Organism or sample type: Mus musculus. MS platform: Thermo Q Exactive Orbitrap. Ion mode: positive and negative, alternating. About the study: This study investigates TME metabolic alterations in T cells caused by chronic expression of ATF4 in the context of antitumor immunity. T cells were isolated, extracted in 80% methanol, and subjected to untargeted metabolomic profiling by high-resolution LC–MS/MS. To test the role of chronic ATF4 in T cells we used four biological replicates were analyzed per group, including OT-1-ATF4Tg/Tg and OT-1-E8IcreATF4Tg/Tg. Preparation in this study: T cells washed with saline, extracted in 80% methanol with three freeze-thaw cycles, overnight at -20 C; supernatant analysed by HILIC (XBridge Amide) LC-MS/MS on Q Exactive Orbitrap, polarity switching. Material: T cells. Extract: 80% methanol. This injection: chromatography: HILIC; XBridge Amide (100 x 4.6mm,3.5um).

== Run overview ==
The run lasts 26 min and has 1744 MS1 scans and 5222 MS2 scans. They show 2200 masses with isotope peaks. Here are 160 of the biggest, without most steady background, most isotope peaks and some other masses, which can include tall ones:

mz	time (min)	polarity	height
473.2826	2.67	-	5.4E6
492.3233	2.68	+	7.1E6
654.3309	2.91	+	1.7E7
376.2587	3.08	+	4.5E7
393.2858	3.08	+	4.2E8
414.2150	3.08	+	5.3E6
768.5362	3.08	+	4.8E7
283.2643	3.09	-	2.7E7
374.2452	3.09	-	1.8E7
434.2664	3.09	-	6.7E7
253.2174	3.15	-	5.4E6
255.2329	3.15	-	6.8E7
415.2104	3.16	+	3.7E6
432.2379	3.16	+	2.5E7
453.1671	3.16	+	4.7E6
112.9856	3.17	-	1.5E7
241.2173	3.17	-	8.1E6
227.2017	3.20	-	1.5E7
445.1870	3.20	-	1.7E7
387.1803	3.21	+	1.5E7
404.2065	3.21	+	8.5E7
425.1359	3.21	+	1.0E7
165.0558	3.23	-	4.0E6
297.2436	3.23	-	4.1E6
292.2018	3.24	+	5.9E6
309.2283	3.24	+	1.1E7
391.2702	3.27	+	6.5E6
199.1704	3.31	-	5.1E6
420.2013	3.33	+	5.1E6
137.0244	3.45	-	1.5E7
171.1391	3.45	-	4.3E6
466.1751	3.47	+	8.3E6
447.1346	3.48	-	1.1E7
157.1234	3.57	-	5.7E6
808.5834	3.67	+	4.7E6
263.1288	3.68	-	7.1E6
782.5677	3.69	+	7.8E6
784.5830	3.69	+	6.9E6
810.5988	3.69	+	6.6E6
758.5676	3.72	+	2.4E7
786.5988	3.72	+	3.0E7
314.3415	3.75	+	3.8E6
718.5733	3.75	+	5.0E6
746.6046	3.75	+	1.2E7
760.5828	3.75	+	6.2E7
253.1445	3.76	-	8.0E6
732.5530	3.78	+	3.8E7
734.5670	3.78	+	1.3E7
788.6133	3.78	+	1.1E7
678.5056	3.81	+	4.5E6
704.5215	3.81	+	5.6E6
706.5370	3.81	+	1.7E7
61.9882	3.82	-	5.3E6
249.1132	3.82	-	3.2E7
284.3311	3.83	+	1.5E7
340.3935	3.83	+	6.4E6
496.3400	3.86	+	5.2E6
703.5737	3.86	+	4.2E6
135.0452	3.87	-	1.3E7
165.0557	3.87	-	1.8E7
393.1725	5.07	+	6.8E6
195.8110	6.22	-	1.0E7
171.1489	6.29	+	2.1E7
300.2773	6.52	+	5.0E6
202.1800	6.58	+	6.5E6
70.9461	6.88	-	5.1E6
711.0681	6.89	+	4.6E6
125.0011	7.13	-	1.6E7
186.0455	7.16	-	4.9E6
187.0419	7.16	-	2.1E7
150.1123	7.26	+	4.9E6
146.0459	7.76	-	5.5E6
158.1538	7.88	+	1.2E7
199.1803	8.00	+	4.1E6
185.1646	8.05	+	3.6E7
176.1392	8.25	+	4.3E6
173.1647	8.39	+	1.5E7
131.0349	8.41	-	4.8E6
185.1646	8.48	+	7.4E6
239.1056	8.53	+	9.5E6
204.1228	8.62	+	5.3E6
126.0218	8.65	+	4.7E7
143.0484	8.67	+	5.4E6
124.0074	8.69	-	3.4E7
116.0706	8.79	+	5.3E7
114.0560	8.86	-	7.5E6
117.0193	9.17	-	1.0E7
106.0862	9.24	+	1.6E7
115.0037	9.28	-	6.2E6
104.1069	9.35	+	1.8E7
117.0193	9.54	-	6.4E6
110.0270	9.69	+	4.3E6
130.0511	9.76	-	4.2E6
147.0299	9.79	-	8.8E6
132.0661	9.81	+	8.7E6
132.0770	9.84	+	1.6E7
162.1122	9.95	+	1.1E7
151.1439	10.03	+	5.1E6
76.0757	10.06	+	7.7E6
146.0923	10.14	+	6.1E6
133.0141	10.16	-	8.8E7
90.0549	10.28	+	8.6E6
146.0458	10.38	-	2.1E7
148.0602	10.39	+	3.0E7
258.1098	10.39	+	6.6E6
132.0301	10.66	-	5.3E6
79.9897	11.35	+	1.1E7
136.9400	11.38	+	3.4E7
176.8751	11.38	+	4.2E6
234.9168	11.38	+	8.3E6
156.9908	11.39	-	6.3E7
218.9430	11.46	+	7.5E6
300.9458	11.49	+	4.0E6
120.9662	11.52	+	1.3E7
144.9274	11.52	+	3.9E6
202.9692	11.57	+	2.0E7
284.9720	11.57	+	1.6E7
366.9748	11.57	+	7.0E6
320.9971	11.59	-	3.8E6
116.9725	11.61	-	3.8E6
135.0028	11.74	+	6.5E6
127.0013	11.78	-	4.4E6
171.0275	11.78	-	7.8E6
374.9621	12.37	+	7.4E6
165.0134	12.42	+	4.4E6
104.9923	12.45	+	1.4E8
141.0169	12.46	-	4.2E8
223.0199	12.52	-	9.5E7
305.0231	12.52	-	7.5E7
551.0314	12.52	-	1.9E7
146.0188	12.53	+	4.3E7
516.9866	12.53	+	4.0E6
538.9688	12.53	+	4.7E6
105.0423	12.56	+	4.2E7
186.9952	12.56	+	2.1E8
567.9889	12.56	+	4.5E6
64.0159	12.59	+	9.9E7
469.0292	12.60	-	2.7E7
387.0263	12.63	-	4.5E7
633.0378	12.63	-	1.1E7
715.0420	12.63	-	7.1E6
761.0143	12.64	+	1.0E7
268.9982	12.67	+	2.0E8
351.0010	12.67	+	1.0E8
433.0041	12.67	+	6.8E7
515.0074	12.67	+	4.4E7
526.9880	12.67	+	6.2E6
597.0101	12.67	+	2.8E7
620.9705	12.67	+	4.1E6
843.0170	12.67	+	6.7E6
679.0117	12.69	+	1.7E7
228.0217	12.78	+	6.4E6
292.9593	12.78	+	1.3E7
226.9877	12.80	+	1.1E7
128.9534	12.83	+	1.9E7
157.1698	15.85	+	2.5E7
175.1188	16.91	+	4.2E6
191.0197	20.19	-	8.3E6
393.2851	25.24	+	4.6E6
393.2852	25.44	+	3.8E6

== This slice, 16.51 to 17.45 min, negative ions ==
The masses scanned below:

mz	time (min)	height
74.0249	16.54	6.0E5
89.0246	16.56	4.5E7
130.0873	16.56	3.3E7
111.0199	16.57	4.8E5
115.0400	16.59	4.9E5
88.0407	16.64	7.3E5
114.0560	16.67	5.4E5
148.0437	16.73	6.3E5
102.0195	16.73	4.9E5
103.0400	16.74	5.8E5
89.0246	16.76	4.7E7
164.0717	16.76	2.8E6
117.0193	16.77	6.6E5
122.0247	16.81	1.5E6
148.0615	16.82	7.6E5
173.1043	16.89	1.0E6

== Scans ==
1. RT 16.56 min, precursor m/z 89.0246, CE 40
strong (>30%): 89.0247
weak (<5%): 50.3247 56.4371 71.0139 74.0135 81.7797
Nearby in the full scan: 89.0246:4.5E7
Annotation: Composition C3H5O3-; not identified further. May be an in-source fragment.

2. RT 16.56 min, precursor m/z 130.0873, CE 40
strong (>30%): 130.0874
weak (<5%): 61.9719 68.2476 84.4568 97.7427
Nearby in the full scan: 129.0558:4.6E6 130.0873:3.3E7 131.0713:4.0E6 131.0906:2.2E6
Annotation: Composition C6H12NO2-; not identified further. A better scan would help confirm this.

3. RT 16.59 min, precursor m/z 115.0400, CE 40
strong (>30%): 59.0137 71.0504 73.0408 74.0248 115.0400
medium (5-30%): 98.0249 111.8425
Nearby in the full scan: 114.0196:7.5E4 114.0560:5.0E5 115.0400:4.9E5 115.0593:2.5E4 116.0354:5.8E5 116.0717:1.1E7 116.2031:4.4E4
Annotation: Composition C5H7O3-; not identified further.

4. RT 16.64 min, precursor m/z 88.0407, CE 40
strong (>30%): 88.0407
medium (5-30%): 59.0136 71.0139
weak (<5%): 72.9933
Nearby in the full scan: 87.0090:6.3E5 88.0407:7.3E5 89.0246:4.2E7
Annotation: Likely formula C3H7NO2 ([M-H]-, ion C3H6NO2-). Confidence 0.79.
Chance of each structure for C3H7NO2 [M-H]-:
- 0.27 Alanine, CC(N)C(=O)O
- 0.07 beta-Alanine, NCCC(=O)O
- 0.66 other
Annotated peaks:
- 59.0136 C2H3O2- (loss of CH3N)
- 71.0139 C3H3O2- (loss of NH3)
- 88.0407 precursor

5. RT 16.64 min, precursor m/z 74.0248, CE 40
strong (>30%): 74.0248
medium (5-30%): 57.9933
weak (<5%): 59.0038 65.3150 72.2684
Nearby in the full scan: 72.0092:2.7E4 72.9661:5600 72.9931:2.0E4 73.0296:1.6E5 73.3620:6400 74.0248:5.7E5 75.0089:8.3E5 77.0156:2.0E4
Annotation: Composition C2H4NO2-; not identified further. A better scan would help confirm this. Confidence 0.93.
Chance of each structure for C2H5NO2 [M-H]-:
- 0.17 Acetohydroxamic acid, CC(=O)NO
- 0.83 other
Annotated peaks:
- 57.9933 CNO2- (loss of CH4)
- 74.0248 precursor

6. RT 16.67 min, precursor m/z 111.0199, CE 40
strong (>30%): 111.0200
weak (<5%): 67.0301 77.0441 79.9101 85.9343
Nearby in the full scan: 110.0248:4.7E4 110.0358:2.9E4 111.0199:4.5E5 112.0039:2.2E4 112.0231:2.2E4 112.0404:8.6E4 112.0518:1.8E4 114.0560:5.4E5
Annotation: Composition C4H3N2O2-; not identified further.

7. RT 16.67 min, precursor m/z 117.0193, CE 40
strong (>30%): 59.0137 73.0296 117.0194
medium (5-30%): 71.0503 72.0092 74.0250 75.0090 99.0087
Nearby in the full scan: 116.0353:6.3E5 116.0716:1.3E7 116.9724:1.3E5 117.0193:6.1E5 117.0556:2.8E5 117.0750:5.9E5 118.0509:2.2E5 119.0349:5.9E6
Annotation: Tentatively Succinic acid, O=C(O)CCC(=O)O (C4H6O4, [M-H]-). Confidence 0.56. The spectrum may be mixed.
Chance of each structure for C4H6O4 [M-H]-:
- 0.56 Succinic acid, O=C(O)CCC(=O)O
- 0.44 other
Annotated peaks:
- 59.0137 C2H3O2- (loss of C2H2O2)
- 73.0296 C3H5O2- (loss of CO2)
- 75.0090 C2H3O3- (loss of C2H2O)
- 99.0087 C4H3O3- (loss of H2O)
- 117.0194 precursor

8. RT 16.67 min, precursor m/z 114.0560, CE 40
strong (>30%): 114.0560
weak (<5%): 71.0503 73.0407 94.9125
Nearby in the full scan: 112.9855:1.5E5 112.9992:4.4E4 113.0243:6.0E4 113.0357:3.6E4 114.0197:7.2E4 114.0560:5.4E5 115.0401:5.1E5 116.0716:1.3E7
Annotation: Composition C5H8NO2-; not identified further.

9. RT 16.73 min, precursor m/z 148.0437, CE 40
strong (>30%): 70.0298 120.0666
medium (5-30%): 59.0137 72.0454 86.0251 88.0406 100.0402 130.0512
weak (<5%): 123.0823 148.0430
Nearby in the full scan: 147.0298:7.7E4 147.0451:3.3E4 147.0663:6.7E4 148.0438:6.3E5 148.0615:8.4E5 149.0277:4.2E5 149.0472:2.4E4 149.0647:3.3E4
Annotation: Composition C5H10NO2S-; not identified further. Confidence 0.94. Class: Carboxylic acids and derivatives. The spectrum may be mixed.
Annotated peaks:
- 59.0137 C2H3O2- (loss of C3H7NS)
- 70.0298 C3H4NO- (loss of C2H6OS)
- 72.0454 C3H6NO- (loss of C2H4OS)
- 86.0251 C3H4NO2- (loss of C2H6S)
- 88.0406 C3H6NO2- (loss of C2H4S)
- 100.0402 C4H6NO2- (loss of CH4S)
- 148.0430 precursor

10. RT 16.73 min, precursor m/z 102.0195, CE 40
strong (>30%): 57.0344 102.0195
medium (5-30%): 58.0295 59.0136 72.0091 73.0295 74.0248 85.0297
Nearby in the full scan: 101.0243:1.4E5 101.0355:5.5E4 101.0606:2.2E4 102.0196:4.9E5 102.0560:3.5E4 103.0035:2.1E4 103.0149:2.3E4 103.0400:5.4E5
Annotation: Composition C3H4NO3-; not identified further. Confidence 1.00. Class: Carboxylic acids and derivatives.
Annotated peaks:
- 58.0295 C2H4NO- (loss of CO2)
- 59.0136 C2H3O2- (loss of HNCO)
- 72.0091 C2H2NO2- (loss of CH2O)
- 74.0248 C2H4NO2- (loss of CO)
- 102.0195 precursor

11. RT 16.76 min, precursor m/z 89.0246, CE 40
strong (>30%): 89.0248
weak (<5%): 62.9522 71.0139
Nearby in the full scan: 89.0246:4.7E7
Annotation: Ion formula probably C3H5O3-. Confidence 0.64.
Chance of each structure for C3H6O3 [M-H]-:
- 0.08 Lactic acid, CC(O)C(=O)O
- 0.06 Glyceraldehyde, O=CC(O)CO
- 0.03 3,3-dihydroxypropanal, O=CCC(O)O
- 0.83 other
Annotated peaks:
- 71.0139 C3H3O2- (loss of H2O)
- 89.0248 precursor

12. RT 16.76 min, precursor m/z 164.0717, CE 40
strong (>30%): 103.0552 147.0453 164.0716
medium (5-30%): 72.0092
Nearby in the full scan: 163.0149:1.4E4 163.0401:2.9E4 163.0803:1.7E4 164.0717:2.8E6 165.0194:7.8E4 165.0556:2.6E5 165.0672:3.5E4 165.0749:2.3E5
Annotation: Likely Phenylalanine, NC(Cc1ccccc1)C(=O)O (C9H11NO2, [M-H]-). Confidence 0.74. Class: Carboxylic acids and derivatives.
Chance of each structure for C9H11NO2 [M-H]-:
- 0.74 Phenylalanine, NC(Cc1ccccc1)C(=O)O
- 0.26 other
Annotated peaks:
- 72.0092 C2H2NO2- (loss of C7H8)
- 103.0552 C8H7- (loss of CH3NO2)
- 147.0453 C9H7O2- (loss of NH3)
- 164.0716 precursor

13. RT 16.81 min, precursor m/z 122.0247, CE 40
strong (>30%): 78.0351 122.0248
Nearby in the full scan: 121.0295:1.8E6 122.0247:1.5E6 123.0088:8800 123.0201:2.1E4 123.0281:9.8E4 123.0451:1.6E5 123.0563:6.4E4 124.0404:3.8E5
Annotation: Likely formula C6H5NO2 ([M-H]-, ion C6H4NO2-). Confidence 0.98.
Chance of each structure for C6H5NO2 [M-H]-:
- 0.41 nicotinic acid, O=C(O)c1cccnc1
- 0.12 Isonicotinic acid, O=C(O)c1ccncc1
- 0.04 5-cyanopenta-2,4-dienoic acid, N#CC=CC=CC(=O)O
- 0.43 other
Annotated peaks:
- 78.0351 C5H4N- (loss of CO2)
- 122.0248 precursor

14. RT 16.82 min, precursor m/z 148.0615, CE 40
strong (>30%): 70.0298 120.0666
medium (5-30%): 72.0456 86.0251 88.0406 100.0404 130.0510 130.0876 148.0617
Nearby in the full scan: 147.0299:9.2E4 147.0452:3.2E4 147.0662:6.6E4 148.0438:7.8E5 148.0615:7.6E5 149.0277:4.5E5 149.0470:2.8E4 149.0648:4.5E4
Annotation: Composition C5H10NO4-; not identified further. Confidence 1.00.
Annotated peaks:
- 70.0298 C3H4NO- (loss of C2H6O3)
- 72.0456 C3H6NO- (loss of C2H4O3)
- 86.0251 C3H4NO2- (loss of C2H6O2)
- 88.0406 C3H6NO2- (loss of C2H4O2)
- 100.0404 C4H6NO2- (loss of CH4O2)
- 120.0666 C4H10NO3- (loss of CO)
- 130.0510 C5H8NO3- (loss of H2O)
- 148.0617 precursor

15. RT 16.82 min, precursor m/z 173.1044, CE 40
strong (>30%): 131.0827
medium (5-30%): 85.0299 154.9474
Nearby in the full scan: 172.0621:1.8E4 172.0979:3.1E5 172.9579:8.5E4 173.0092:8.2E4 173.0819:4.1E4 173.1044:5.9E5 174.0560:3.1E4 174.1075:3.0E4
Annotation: [M-H]- of C6H14N4O2: Arginine, NC(N)=NCCCC(N)C(=O)O. Confidence 0.90. Class: Carboxylic acids and derivatives.
Chance of each structure for C6H14N4O2 [M-H]-:
- 0.90 Arginine, NC(N)=NCCCC(N)C(=O)O
- 0.10 other
Annotated peaks:
- 85.0299 C4H5O2- (loss of C2H8N4)
- 131.0827 C5H11N2O2- (loss of CH2N2)

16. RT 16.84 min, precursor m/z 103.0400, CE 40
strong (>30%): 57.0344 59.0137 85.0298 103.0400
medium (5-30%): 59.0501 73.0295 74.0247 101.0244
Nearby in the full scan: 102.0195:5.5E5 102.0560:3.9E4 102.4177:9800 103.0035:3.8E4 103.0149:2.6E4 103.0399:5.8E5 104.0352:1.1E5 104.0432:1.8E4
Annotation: Composition C4H7O3-; not identified further. Confidence 1.00.
Annotated peaks:
- 57.0344 C3H5O- (loss of CH2O2)
- 59.0137 C2H3O2- (loss of C2H4O)
- 59.0501 C3H7O- (loss of CO2)
- 73.0295 C3H5O2- (loss of CH2O)
- 85.0298 C4H5O2- (loss of H2O)
- 103.0400 precursor

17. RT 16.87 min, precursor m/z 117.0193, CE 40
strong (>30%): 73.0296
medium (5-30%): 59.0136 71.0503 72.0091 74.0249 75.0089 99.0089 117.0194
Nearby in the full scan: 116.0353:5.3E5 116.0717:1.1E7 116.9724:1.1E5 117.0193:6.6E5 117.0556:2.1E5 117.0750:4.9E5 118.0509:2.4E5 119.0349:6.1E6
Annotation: Tentatively Succinic acid, O=C(O)CCC(=O)O (C4H6O4, [M-H]-). Confidence 0.56. The spectrum may be mixed.
Chance of each structure for C4H6O4 [M-H]-:
- 0.56 Succinic acid, O=C(O)CCC(=O)O
- 0.44 other
Annotated peaks:
- 59.0136 C2H3O2- (loss of C2H2O2)
- 73.0296 C3H5O2- (loss of CO2)
- 75.0089 C2H3O3- (loss of C2H2O)
- 99.0089 C4H3O3- (loss of H2O)
- 117.0194 precursor

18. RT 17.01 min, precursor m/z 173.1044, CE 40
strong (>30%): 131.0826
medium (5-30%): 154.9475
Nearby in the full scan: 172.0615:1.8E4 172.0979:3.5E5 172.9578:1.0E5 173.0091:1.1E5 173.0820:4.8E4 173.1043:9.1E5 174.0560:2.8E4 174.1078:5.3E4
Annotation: [M-H]- of C6H14N4O2: Arginine, NC(N)=NCCCC(N)C(=O)O. Confidence 0.91. Class: Carboxylic acids and derivatives.
Chance of each structure for C6H14N4O2 [M-H]-:
- 0.91 Arginine, NC(N)=NCCCC(N)C(=O)O
- 0.09 other
Annotated peaks:
- 131.0826 C5H11N2O2- (loss of CH2N2)

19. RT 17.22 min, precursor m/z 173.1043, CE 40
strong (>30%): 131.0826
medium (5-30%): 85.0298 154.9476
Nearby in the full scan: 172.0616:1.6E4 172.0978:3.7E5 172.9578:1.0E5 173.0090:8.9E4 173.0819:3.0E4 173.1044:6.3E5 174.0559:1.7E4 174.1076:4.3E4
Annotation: [M-H]- of C6H14N4O2: Arginine, NC(N)=NCCCC(N)C(=O)O. Confidence 0.90. Class: Carboxylic acids and derivatives.
Chance of each structure for C6H14N4O2 [M-H]-:
- 0.90 Arginine, NC(N)=NCCCC(N)C(=O)O
- 0.10 other
Annotated peaks:
- 85.0298 C4H5O2- (loss of C2H8N4)
- 131.0826 C5H11N2O2- (loss of CH2N2)

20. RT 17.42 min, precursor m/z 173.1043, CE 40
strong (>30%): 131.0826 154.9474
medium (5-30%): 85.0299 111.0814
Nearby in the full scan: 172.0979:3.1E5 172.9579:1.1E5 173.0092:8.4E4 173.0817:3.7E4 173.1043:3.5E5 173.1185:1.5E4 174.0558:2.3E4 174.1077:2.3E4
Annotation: Likely Arginine, NC(N)=NCCCC(N)C(=O)O (C6H14N4O2, [M-H]-). Confidence 0.88. Class: Carboxylic acids and derivatives.
Chance of each structure for C6H14N4O2 [M-H]-:
- 0.88 Arginine, NC(N)=NCCCC(N)C(=O)O
- 0.12 other
Annotated peaks:
- 85.0299 C4H5O2- (loss of C2H8N4)
- 131.0826 C5H11N2O2- (loss of CH2N2)

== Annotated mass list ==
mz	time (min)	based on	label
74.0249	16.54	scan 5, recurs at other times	probably C2H4NO2- (perhaps background, or a peak's tail)
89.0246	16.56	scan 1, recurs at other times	probably C3H5O3- (perhaps background, or a peak's tail)
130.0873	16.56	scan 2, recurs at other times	probably C6H12NO2- (perhaps background, or a peak's tail)
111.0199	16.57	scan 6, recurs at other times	probably C4H3N2O2- (perhaps background, or a peak's tail)
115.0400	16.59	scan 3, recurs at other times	probably C5H7O3- (perhaps background, or a peak's tail)
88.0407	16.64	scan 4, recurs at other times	probably C3H7NO2 [M-H]- (perhaps background, or a peak's tail)
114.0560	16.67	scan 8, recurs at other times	probably C5H8NO2- (perhaps background, or a peak's tail)
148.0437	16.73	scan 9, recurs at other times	C5H10NO2S- (the spectrum may be mixed) (perhaps background, or a peak's tail)
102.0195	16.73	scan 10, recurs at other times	C3H4NO3- (perhaps background, or a peak's tail)
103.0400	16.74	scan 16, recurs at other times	C4H7O3- (perhaps background, or a peak's tail)
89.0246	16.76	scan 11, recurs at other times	tentatively C3H5O3- (perhaps background, or a peak's tail)
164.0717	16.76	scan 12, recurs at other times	likely Phenylalanine, C9H11NO2 [M-H]- (perhaps background, or a peak's tail)
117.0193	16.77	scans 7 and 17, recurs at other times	tentatively Succinic acid, C4H6O4 [M-H]- (the spectrum may be mixed) (perhaps background, or a peak's tail)
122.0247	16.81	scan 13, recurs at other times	probably C6H5NO2 [M-H]- (perhaps background, or a peak's tail)
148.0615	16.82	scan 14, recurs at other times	C5H10NO4- (perhaps background, or a peak's tail)
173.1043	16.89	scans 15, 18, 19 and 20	Arginine, C6H14N4O2 [M-H]-